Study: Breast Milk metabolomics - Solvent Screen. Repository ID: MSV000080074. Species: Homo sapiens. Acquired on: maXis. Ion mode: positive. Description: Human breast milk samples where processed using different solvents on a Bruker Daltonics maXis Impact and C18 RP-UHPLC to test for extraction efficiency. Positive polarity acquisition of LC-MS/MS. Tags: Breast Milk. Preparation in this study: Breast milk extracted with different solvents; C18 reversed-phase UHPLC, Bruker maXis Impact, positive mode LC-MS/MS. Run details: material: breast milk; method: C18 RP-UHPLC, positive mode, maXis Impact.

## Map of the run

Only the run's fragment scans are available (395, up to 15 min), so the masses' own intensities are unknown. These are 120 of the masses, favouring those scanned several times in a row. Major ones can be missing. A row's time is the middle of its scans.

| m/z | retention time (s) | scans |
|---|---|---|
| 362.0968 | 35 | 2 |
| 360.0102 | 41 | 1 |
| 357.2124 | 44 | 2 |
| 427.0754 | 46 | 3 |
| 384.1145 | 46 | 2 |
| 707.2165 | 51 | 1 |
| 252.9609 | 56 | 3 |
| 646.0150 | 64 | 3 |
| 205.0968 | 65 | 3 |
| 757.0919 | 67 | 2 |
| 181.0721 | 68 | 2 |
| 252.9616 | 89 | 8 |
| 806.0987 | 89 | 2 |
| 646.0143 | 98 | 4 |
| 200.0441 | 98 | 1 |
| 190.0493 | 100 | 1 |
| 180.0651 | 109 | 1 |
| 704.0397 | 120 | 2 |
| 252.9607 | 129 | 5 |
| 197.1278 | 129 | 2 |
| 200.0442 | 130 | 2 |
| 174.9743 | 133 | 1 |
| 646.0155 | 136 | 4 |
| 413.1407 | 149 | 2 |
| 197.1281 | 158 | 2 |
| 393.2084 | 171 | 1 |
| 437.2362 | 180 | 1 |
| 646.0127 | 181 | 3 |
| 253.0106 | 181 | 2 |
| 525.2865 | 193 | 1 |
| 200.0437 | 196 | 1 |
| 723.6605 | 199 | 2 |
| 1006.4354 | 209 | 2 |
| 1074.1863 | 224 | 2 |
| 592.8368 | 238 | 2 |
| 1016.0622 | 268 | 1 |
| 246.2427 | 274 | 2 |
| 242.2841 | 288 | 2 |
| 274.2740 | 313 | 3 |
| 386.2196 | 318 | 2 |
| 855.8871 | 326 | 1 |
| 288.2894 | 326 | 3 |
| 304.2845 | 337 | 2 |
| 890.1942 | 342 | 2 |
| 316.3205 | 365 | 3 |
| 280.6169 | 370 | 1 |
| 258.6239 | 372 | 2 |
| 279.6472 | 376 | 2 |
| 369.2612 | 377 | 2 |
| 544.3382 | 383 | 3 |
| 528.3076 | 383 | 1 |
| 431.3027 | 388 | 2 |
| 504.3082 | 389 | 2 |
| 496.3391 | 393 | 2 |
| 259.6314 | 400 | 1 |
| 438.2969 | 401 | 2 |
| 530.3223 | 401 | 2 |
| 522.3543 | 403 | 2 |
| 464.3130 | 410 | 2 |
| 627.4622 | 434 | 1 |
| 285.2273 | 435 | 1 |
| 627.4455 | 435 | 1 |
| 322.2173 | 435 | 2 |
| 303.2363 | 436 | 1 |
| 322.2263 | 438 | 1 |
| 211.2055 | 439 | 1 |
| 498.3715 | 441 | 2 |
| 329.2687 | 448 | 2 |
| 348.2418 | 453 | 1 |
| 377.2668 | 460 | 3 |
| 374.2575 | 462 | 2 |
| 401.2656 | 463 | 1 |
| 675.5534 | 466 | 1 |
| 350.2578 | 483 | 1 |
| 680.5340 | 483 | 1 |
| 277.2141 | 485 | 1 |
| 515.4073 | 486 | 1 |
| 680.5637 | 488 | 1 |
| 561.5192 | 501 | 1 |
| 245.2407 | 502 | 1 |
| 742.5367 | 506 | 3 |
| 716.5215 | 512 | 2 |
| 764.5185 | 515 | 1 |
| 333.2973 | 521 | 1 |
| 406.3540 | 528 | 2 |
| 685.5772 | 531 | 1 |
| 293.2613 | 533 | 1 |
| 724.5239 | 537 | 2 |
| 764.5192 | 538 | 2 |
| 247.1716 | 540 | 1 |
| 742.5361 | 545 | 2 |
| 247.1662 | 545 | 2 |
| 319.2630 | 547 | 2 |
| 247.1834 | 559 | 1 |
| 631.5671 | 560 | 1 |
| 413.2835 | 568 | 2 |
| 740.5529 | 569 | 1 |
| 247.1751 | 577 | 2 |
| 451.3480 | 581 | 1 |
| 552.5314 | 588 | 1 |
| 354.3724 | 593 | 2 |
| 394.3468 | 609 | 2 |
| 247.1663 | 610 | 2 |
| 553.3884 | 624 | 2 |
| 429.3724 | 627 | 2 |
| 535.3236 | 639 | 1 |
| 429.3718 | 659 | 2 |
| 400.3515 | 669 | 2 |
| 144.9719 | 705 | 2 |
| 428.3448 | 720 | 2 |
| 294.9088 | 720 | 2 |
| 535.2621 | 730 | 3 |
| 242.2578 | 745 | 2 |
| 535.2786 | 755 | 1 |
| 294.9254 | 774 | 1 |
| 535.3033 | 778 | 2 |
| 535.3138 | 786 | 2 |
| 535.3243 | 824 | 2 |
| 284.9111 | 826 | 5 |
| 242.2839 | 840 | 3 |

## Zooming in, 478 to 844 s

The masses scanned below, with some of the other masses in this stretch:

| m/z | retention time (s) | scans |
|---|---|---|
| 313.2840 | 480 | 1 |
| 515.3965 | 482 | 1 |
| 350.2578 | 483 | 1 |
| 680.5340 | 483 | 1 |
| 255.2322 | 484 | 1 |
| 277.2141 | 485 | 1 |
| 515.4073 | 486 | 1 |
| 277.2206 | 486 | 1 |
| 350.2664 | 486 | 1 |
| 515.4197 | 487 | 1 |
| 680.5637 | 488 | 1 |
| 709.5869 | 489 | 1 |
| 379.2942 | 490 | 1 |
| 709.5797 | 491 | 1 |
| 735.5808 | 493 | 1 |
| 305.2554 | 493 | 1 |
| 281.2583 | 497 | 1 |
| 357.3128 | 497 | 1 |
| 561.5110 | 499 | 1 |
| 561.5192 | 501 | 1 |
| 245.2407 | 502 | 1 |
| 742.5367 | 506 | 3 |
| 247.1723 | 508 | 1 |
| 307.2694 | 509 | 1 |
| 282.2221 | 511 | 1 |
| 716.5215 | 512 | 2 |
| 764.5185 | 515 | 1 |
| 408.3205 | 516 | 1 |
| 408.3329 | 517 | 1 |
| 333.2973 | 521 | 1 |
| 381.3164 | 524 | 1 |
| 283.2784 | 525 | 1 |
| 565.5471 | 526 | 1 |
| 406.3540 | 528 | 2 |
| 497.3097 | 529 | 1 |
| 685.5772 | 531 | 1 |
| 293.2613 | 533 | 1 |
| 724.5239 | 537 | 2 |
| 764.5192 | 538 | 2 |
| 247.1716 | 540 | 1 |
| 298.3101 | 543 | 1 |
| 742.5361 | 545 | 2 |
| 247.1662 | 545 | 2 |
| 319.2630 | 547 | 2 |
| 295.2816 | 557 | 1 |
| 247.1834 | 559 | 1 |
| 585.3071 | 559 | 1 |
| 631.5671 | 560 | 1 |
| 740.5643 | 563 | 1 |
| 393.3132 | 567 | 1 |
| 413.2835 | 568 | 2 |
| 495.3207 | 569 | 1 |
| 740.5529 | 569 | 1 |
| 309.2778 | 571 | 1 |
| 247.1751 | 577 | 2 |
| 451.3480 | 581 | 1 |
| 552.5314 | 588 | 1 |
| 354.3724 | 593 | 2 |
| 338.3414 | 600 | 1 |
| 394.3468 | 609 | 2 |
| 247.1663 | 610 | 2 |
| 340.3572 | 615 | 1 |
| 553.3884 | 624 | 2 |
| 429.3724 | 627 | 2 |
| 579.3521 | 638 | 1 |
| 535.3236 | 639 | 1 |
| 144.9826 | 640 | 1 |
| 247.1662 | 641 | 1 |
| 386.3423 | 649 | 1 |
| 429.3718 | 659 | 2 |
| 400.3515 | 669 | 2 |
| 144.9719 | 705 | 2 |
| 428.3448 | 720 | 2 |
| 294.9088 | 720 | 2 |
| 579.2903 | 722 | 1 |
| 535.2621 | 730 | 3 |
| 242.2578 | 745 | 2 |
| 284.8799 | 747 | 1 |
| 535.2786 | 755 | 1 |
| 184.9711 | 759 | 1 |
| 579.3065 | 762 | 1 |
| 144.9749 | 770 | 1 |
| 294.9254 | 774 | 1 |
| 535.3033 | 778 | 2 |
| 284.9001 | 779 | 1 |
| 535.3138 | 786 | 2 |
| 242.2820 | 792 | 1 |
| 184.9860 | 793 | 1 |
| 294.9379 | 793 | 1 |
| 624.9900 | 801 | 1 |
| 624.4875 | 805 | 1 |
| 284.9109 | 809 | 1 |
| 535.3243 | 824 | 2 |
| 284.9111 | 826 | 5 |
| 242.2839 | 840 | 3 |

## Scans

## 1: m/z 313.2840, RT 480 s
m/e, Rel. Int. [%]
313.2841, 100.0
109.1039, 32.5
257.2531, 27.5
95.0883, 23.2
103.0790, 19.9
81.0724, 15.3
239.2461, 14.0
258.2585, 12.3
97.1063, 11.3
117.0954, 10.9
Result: Unassigned.

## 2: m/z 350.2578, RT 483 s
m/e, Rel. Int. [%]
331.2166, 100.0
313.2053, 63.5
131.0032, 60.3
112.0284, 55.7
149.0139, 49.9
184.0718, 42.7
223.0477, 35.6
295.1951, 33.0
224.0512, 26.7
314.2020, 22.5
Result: No confident match or formula.

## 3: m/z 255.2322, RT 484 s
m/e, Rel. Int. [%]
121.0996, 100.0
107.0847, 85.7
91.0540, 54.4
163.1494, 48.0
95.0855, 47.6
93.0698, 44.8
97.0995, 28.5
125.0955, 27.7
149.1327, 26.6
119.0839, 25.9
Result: The ion is C16H31O2+.
Peak formulas, by exact mass: 91.0540 C7H7+; 93.0698 C7H9+; 95.0855 C7H11+; 97.0995 C7H13+; 107.0847 C8H11+; 119.0839 C9H11+; 121.0996 C9H13+; 125.0955 C8H13O+

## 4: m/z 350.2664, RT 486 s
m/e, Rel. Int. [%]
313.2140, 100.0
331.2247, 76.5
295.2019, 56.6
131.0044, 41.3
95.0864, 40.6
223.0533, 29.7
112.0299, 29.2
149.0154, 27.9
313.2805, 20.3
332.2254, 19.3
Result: Low-mass fragments fit 95.0864 C7H11+.

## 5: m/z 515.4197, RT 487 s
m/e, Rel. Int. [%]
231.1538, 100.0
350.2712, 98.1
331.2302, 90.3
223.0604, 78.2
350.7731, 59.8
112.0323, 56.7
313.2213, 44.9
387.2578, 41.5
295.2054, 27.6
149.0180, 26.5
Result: Unknown.

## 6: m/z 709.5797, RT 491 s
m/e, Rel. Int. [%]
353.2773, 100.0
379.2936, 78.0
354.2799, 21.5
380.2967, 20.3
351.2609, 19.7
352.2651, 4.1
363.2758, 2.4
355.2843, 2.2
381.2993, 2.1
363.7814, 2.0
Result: Ranked ion formulas (unconfirmed): C38H82N2O7P+, score 0.09.

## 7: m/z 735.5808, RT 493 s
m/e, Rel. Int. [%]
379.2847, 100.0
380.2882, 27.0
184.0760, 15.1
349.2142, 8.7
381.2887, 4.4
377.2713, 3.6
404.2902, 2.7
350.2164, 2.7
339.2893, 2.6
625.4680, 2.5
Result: The ion is C42H80NaO8+.

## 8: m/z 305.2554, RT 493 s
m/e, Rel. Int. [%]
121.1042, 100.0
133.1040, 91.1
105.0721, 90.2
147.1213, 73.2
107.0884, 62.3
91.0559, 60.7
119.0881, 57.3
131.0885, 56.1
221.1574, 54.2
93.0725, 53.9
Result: No confident match or formula.

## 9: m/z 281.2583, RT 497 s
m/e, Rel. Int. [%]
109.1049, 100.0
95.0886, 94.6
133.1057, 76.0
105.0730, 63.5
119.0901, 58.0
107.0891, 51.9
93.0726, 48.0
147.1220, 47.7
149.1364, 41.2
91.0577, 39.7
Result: No confident match or formula.

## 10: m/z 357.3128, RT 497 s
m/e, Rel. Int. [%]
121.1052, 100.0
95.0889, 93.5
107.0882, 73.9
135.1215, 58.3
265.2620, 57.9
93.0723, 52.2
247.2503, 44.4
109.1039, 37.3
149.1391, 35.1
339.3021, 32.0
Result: Mass differences fit H2O to 339.3021. Low-mass fragments fit 149.1391 C5H17N4O+.

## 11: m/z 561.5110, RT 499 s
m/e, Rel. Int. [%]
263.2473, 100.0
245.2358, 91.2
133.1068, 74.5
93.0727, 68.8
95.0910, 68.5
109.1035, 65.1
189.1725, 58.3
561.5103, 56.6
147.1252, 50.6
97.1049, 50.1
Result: Low-mass fragments fit 147.1252 C5H15N4O+. Ranked ion formulas (unconfirmed): C34H65N4O2+, score 0.44.

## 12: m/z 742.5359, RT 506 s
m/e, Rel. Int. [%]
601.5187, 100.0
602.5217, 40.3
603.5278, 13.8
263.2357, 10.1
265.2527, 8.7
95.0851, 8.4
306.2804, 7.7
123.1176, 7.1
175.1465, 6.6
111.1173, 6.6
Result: phosphatidylethanolamine; PE 36:3; C41H76NO8P; [M+H]+. Only the total of carbons and double bonds is known.
Peak formulas, by exact mass: 95.0851 C7H11+; 111.1173 C8H15+; 123.1176 C9H15+; 175.1465 C13H19+; 263.2357 C18H31O+; 265.2527 C18H33O+; 306.2804 C20H36NO+; 601.5187 C39H69O4+

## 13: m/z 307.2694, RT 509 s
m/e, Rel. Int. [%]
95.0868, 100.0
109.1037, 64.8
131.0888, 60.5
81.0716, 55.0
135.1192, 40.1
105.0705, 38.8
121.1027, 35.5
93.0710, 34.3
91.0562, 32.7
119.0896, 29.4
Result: Low-mass fragments fit 105.0705 C8H9+, 95.0868 C7H11+, 93.0710 C7H9+.

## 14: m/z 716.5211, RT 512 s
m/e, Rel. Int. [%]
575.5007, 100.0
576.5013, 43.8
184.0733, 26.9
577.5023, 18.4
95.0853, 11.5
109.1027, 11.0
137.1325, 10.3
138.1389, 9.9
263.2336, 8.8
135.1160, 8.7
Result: The ion is C39H75NO8P+. Class: Glycerophospholipids. This scan alone may not settle the call.
Peak formulas, by exact mass: 95.0853 C7H11+; 135.1160 C10H15+; 137.1325 C10H17+; 184.0733 C5H15NO4P+; 575.5007 C37H67O4+

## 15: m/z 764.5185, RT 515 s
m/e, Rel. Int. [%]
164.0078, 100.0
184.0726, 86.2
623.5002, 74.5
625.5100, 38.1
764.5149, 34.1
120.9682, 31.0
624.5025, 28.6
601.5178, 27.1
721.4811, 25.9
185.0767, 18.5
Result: The ion is C41H76NNaO8P+. Class: Glycerophospholipids.
Peak formulas, by exact mass: 120.9682 C2H2O4P+; 164.0078 C2H8NNaO4P+; 721.4811 C39H71NaO8P+; 764.5149 C41H76NNaO8P+ (precursor)

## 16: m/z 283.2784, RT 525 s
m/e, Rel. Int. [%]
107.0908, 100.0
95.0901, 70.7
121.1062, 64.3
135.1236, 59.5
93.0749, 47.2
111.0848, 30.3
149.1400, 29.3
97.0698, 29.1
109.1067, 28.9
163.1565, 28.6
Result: Not annotated.

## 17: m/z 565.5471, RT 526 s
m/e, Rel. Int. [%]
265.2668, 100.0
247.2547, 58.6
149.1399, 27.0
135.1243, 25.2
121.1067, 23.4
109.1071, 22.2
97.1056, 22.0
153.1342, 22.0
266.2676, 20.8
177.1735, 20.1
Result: Low-mass fragments fit 149.1399 C5H17N4O+.

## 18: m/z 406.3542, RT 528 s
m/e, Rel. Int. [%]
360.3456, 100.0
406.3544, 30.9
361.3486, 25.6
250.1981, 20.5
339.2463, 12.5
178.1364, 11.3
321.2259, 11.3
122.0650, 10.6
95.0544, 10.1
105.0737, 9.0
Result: Mass differences fit CH2O2 to 360.3456.

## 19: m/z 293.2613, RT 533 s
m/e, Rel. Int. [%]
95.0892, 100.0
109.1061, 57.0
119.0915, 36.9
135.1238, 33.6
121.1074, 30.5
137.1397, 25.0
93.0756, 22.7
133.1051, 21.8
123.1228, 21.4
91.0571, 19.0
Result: No annotation.

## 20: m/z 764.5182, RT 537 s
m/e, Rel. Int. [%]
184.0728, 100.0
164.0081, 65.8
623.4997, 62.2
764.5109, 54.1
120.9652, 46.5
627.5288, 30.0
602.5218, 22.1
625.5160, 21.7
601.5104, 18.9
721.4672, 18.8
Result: Ion formula probably C41H76NNaO8P+. Class: Glycerophospholipids.
Peak formulas, by exact mass: 164.0081 C2H8NNaO4P+; 623.4997 C39H68NaO4+; 764.5109 C41H76NNaO8P+ (precursor)

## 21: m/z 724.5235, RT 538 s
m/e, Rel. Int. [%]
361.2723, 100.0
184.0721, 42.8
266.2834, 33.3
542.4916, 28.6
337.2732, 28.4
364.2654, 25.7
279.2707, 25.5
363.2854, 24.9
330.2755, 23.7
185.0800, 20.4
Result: Likely formula C41H74NO7P ([M+H]+, ion C41H75NO7P+). Class: Glycerophospholipids.
Peak formulas, by exact mass: 184.0721 C5H15NO4P+; 185.0800 C9H13O4+; 266.2834 C18H36N+; 337.2732 C21H37O3+; 361.2723 C23H37O3+; 363.2854 C23H39O3+; 542.4916 C36H64NO2+

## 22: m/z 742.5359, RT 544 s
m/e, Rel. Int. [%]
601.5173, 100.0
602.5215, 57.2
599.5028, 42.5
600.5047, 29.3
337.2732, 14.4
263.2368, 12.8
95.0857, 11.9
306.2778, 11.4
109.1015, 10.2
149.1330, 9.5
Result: phosphatidylethanolamine; PE 36:3; C41H76NO8P; [M+H]+.
Peak formulas, by exact mass: 95.0857 C7H11+; 109.1015 C8H13+; 149.1330 C11H17+; 263.2368 C18H31O+; 306.2778 C20H36NO+; 337.2732 C21H37O3+; 599.5028 C39H67O4+; 601.5173 C39H69O4+; 602.5215 C35H73NO4P+

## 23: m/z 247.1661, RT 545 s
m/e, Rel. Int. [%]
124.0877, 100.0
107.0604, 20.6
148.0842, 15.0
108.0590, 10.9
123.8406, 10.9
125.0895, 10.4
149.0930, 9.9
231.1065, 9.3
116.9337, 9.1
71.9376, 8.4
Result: Ion formula probably C11H23N2O4+.
Peak formulas, by exact mass: 107.0604 C6H7N2+; 149.0930 C5H13N2O3+

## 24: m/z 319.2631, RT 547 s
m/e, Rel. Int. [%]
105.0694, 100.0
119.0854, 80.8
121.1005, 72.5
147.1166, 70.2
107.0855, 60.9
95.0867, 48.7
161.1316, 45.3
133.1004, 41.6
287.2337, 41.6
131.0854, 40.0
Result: Tentatively the lipid FA 20:4 methyl ester (C21H34O2, [M+H]+).
Peak formulas, by exact mass: 95.0867 C7H11+; 105.0694 C8H9+; 107.0855 C8H11+; 119.0854 C9H11+; 121.1005 C9H13+; 131.0854 C10H11+; 133.1004 C10H13+; 147.1166 C11H15+; 161.1316 C12H17+; 287.2337 C20H31O+

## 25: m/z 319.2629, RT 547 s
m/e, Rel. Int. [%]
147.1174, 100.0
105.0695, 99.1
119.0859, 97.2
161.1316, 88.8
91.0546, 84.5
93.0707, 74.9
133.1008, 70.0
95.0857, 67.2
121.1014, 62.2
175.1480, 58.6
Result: Tentatively the lipid FA 20:4 methyl ester (C21H34O2, [M+H]+).
Peak formulas, by exact mass: 91.0546 C7H7+; 93.0707 C7H9+; 95.0857 C7H11+; 105.0695 C8H9+; 119.0859 C9H11+; 121.1014 C9H13+; 133.1008 C10H13+; 147.1174 C11H15+; 161.1316 C12H17+; 175.1480 C13H19+

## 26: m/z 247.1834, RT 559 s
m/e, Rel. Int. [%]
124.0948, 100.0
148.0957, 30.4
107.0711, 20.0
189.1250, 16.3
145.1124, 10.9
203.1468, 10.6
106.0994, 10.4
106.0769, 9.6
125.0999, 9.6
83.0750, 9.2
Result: Possibly a dimer of the ion at 124.0948.

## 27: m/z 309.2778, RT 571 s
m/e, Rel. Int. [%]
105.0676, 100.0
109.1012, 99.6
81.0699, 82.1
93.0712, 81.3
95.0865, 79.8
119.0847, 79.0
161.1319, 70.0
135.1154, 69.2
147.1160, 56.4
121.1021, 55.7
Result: The ion is C20H37O2+.
Peak formulas, by exact mass: 81.0699 C6H9+; 93.0712 C7H9+; 95.0865 C7H11+; 109.1012 C8H13+; 119.0847 C9H11+; 121.1021 C9H13+; 135.1154 C10H15+; 147.1160 C11H15+; 161.1319 C12H17+

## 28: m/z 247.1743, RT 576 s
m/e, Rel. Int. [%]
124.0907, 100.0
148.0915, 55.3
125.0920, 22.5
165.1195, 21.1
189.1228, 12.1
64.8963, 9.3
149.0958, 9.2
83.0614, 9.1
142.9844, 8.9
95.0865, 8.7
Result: Possibly a dimer of the ion at 124.0907.

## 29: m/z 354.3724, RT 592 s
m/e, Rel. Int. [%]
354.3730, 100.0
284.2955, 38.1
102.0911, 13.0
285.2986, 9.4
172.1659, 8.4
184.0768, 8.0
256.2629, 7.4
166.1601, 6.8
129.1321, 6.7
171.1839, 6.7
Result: Likely formula C23H47NO ([M+H]+, ion C23H48NO+).

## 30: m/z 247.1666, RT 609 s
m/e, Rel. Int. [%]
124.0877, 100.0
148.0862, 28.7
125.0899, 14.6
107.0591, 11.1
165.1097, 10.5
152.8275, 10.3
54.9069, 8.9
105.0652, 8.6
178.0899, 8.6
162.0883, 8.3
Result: Ion formula probably C12H19N6+. This scan alone may not settle the call.
Peak formulas, by exact mass: 107.0591 C6H7N2+; 124.0877 C6H10N3+; 148.0862 C8H10N3+

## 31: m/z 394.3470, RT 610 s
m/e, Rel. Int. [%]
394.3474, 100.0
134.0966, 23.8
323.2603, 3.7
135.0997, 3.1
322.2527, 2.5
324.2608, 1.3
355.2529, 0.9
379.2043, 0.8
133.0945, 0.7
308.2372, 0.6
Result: Likely DODPA, CC(C)(C)CC(C)(C)c1ccc(Nc2ccc(C(C)(C)CC(C)(C)C)cc2)cc1 (C28H43N, [M+H]+).
Peak formulas, by exact mass: 134.0966 C9H12N+; 322.2527 C23H32N+; 394.3474 C28H44N+ (precursor)
Possible structures for C28H43N [M+H]+ (probability): DODPA, CC(C)(C)CC(C)(C)c1ccc(Nc2ccc(C(C)(C)CC(C)(C)C)cc2)cc1 (70%); CCCCCC(C)(C)c1ccc(Nc2ccc(C(C)(C)CCCCC)cc2)cc1 (12%); CCC(C)(C)C(C)(C)c1ccc(Nc2ccc(C(C)(C)C(C)(C)CC)cc2)cc1 (4%); not listed (14%)

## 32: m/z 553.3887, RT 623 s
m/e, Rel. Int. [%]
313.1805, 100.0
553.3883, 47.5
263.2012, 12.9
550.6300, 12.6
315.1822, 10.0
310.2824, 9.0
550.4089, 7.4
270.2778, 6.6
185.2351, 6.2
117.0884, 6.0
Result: Ion formula probably C30H58NaO5S+. This scan alone may not settle the call.
Possible structures for C30H58O5S [M+Na]+ (probability): Didodecyl 3,3'-sulphinylbispropionate, CCCCCCCCCCCCOC(=O)CC[S+]([O-])CCC(=O)OCCCCCCCCCCCC (24%); not listed (76%)

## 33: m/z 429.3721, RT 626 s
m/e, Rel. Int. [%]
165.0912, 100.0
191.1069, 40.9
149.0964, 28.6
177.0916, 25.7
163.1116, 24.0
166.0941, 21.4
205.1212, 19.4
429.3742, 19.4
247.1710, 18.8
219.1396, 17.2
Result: The ion is C29H49O2+.
Peak formulas, by exact mass: 149.0964 C10H13O+; 163.1116 C11H15O+; 165.0912 C10H13O2+; 177.0916 C11H13O2+; 191.1069 C12H15O2+; 205.1212 C13H17O2+; 219.1396 C14H19O2+; 247.1710 C16H23O2+; 429.3742 C29H49O2+ (precursor)

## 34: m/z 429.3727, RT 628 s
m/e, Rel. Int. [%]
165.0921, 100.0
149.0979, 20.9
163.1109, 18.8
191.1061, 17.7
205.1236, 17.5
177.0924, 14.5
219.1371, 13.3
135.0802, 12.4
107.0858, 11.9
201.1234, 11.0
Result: Ion formula probably C29H49O2+. Class: Prenol lipids.
Peak formulas, by exact mass: 107.0858 C8H11+; 135.0802 C9H11O+; 163.1109 C11H15O+; 165.0921 C10H13O2+; 177.0924 C11H13O2+; 191.1061 C12H15O2+; 205.1236 C13H17O2+; 219.1371 C14H19O2+

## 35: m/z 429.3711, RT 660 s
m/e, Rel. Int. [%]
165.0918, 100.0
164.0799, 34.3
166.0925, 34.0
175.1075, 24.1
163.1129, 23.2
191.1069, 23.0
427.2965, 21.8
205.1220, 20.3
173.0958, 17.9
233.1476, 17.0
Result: Ion formula probably C29H49O2+.

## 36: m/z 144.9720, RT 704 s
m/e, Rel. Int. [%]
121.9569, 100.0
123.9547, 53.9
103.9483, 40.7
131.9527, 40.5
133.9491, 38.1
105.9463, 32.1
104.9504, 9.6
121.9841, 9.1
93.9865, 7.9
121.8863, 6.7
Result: Reads as inorganic or metal-containing ion.

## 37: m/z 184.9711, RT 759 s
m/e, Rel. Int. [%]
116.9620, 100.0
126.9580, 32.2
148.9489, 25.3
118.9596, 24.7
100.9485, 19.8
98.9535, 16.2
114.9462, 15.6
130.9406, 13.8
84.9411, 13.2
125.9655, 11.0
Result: Mass differences fit 2 H2O to 148.9489, 3 H2O to 130.9406.

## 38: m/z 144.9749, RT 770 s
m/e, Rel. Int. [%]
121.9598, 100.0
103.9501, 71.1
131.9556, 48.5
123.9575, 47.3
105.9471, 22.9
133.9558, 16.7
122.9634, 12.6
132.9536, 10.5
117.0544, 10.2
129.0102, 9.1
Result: Reads as inorganic or metal-containing ion.

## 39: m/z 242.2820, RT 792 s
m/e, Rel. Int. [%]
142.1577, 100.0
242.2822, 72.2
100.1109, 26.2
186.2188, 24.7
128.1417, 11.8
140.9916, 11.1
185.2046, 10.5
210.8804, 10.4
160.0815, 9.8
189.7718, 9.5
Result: Tentatively Tetrabutylammonium, CCCC[N+](CCCC)(CCCC)CCCC (C16H36N, [M]+). Class: Organonitrogen compounds.
Peak formulas, by exact mass: 100.1109 C6H14N+; 128.1417 C8H18N+; 142.1577 C9H20N+; 242.2822 C16H36N+ (precursor)
Possible structures for C16H36N [M]+ (probability): Tetrabutylammonium, CCCC[N+](CCCC)(CCCC)CCCC (56%); butyl-ethyl-dipentylazanium, CCCCC[N+](CC)(CCCC)CCCCC (5%); tributyl(2-methylpropyl)azanium, CCCC[N+](CCCC)(CCCC)CC(C)C (4%); not listed (35%)

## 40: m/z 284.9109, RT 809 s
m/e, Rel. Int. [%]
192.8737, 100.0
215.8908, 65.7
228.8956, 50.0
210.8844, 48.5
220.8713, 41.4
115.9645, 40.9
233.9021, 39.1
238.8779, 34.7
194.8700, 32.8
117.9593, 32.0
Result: Reads as inorganic or metal-containing ion.

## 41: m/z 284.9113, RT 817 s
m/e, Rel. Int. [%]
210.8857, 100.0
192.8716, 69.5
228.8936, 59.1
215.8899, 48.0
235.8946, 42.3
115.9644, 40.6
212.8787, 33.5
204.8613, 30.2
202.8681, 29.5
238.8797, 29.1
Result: Reads as inorganic or metal-containing ion. This scan alone may not settle the call.

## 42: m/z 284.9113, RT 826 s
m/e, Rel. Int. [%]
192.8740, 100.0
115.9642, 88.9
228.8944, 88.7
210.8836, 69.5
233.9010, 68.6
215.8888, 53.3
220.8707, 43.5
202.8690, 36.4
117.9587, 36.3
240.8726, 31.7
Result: Reads as inorganic or metal-containing ion.

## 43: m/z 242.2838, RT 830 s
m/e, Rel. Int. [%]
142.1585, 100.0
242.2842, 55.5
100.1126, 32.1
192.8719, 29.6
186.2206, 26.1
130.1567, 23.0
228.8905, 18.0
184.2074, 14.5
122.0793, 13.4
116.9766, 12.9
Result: The ion is C16H36N+.

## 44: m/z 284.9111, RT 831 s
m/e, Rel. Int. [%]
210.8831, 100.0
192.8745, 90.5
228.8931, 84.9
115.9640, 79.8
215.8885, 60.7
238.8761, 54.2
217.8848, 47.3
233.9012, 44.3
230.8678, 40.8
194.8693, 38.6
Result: Reads as inorganic or metal-containing ion.

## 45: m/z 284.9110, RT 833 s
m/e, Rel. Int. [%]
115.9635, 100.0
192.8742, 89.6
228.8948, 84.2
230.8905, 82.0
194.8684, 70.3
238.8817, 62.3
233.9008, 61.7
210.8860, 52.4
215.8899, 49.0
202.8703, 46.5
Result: Reads as inorganic or metal-containing ion. This scan alone may not settle the call.

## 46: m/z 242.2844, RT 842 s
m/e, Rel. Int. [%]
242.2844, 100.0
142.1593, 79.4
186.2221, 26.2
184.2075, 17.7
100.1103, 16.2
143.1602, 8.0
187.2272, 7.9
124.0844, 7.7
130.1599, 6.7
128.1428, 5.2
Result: Mass differences fit C4H8 to 186.2221. Ranked ion formulas (unconfirmed): C16H36N+, score 0.77. Assuming C16H36N+: assigned ions: 186.2221 C12H28N+, 184.2075 C12H26N+, 142.1593 C9H20N+, 130.1599 C8H20N+, 128.1428 C8H18N+, 100.1103 C6H14N+.

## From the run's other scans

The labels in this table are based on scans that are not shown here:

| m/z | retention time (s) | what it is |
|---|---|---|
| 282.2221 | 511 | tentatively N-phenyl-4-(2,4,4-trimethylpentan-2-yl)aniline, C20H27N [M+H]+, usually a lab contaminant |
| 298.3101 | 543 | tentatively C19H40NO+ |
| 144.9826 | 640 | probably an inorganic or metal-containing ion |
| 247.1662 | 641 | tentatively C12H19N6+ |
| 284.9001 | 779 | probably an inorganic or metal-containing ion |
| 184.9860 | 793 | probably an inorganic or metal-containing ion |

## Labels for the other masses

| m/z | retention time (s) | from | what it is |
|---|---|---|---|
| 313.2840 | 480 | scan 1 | unlabelled |
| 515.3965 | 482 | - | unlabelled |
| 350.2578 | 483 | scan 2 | unlabelled |
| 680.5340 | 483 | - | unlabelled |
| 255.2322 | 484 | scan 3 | C16H31O2+ |
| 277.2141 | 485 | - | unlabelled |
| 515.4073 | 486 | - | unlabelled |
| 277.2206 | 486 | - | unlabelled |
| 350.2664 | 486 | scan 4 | unlabelled |
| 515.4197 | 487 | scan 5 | unlabelled |
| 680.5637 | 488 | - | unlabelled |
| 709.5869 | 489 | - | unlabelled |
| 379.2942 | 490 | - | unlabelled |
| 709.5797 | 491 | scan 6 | unlabelled |
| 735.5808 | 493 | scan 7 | C42H80NaO8+ |
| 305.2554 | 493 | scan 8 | unlabelled |
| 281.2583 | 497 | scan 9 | unlabelled |
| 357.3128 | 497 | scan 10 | unlabelled |
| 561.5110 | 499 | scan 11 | unlabelled |
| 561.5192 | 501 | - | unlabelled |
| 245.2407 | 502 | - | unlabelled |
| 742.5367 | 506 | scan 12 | PE 36:3, C41H76NO8P [M+H]+ |
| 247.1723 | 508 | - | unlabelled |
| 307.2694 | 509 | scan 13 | unlabelled |
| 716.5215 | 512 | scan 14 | probably C39H75NO8P+ |
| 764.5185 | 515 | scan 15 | C41H76NNaO8P+ |
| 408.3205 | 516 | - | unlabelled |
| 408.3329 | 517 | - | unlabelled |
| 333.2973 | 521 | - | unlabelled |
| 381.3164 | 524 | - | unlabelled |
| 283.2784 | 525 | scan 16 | unlabelled |
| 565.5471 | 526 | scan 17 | unlabelled |
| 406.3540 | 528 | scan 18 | unlabelled |
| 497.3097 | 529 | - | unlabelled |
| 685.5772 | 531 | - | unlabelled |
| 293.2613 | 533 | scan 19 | unlabelled |
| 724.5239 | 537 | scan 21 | probably C41H74NO7P [M+H]+ |
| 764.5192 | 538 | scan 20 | tentatively C41H76NNaO8P+ |
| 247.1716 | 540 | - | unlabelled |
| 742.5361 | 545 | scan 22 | PE 36:3, C41H76NO8P [M+H]+ |
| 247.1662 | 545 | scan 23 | tentatively C11H23N2O4+ |
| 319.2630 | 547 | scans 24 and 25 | tentatively FA 20:4 methyl ester, C21H34O2 [M+H]+ |
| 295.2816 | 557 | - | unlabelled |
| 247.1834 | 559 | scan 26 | unlabelled |
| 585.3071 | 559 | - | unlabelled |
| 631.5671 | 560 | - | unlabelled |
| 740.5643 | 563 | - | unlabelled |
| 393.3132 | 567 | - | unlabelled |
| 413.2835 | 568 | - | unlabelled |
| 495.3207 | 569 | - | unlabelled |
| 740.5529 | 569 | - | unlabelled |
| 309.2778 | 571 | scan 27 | C20H37O2+ |
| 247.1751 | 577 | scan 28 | unlabelled |
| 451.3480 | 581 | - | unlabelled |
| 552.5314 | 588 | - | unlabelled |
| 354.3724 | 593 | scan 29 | probably C23H47NO [M+H]+ |
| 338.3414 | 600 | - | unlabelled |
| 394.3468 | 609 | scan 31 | likely DODPA, C28H43N [M+H]+, usually a lab contaminant |
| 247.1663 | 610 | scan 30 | tentatively C12H19N6+ |
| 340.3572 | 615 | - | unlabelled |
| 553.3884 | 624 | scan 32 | tentatively C30H58NaO5S+ |
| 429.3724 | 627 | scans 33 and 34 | C29H49O2+ |
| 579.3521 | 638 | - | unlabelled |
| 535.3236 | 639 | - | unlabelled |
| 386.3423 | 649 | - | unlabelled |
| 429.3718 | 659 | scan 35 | tentatively C29H49O2+ |
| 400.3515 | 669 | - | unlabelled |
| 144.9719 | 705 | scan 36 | probably an inorganic or metal-containing ion |
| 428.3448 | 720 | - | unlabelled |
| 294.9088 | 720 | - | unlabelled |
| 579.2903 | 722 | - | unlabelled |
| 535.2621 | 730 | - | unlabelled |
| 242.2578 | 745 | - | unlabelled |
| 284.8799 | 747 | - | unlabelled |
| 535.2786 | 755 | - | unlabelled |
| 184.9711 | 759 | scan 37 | unlabelled |
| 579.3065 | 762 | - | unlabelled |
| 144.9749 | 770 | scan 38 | probably an inorganic or metal-containing ion |
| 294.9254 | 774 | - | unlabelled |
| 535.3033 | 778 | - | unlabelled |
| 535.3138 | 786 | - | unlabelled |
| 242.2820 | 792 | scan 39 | tentatively Tetrabutylammonium, C16H36N [M]+, usually a lab contaminant |
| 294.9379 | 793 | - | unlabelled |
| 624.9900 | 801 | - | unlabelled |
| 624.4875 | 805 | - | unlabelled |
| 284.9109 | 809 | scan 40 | probably an inorganic or metal-containing ion |
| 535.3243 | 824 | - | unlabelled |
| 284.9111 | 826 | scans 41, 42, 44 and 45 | probably an inorganic or metal-containing ion |
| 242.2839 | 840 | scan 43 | probably C16H36N+ |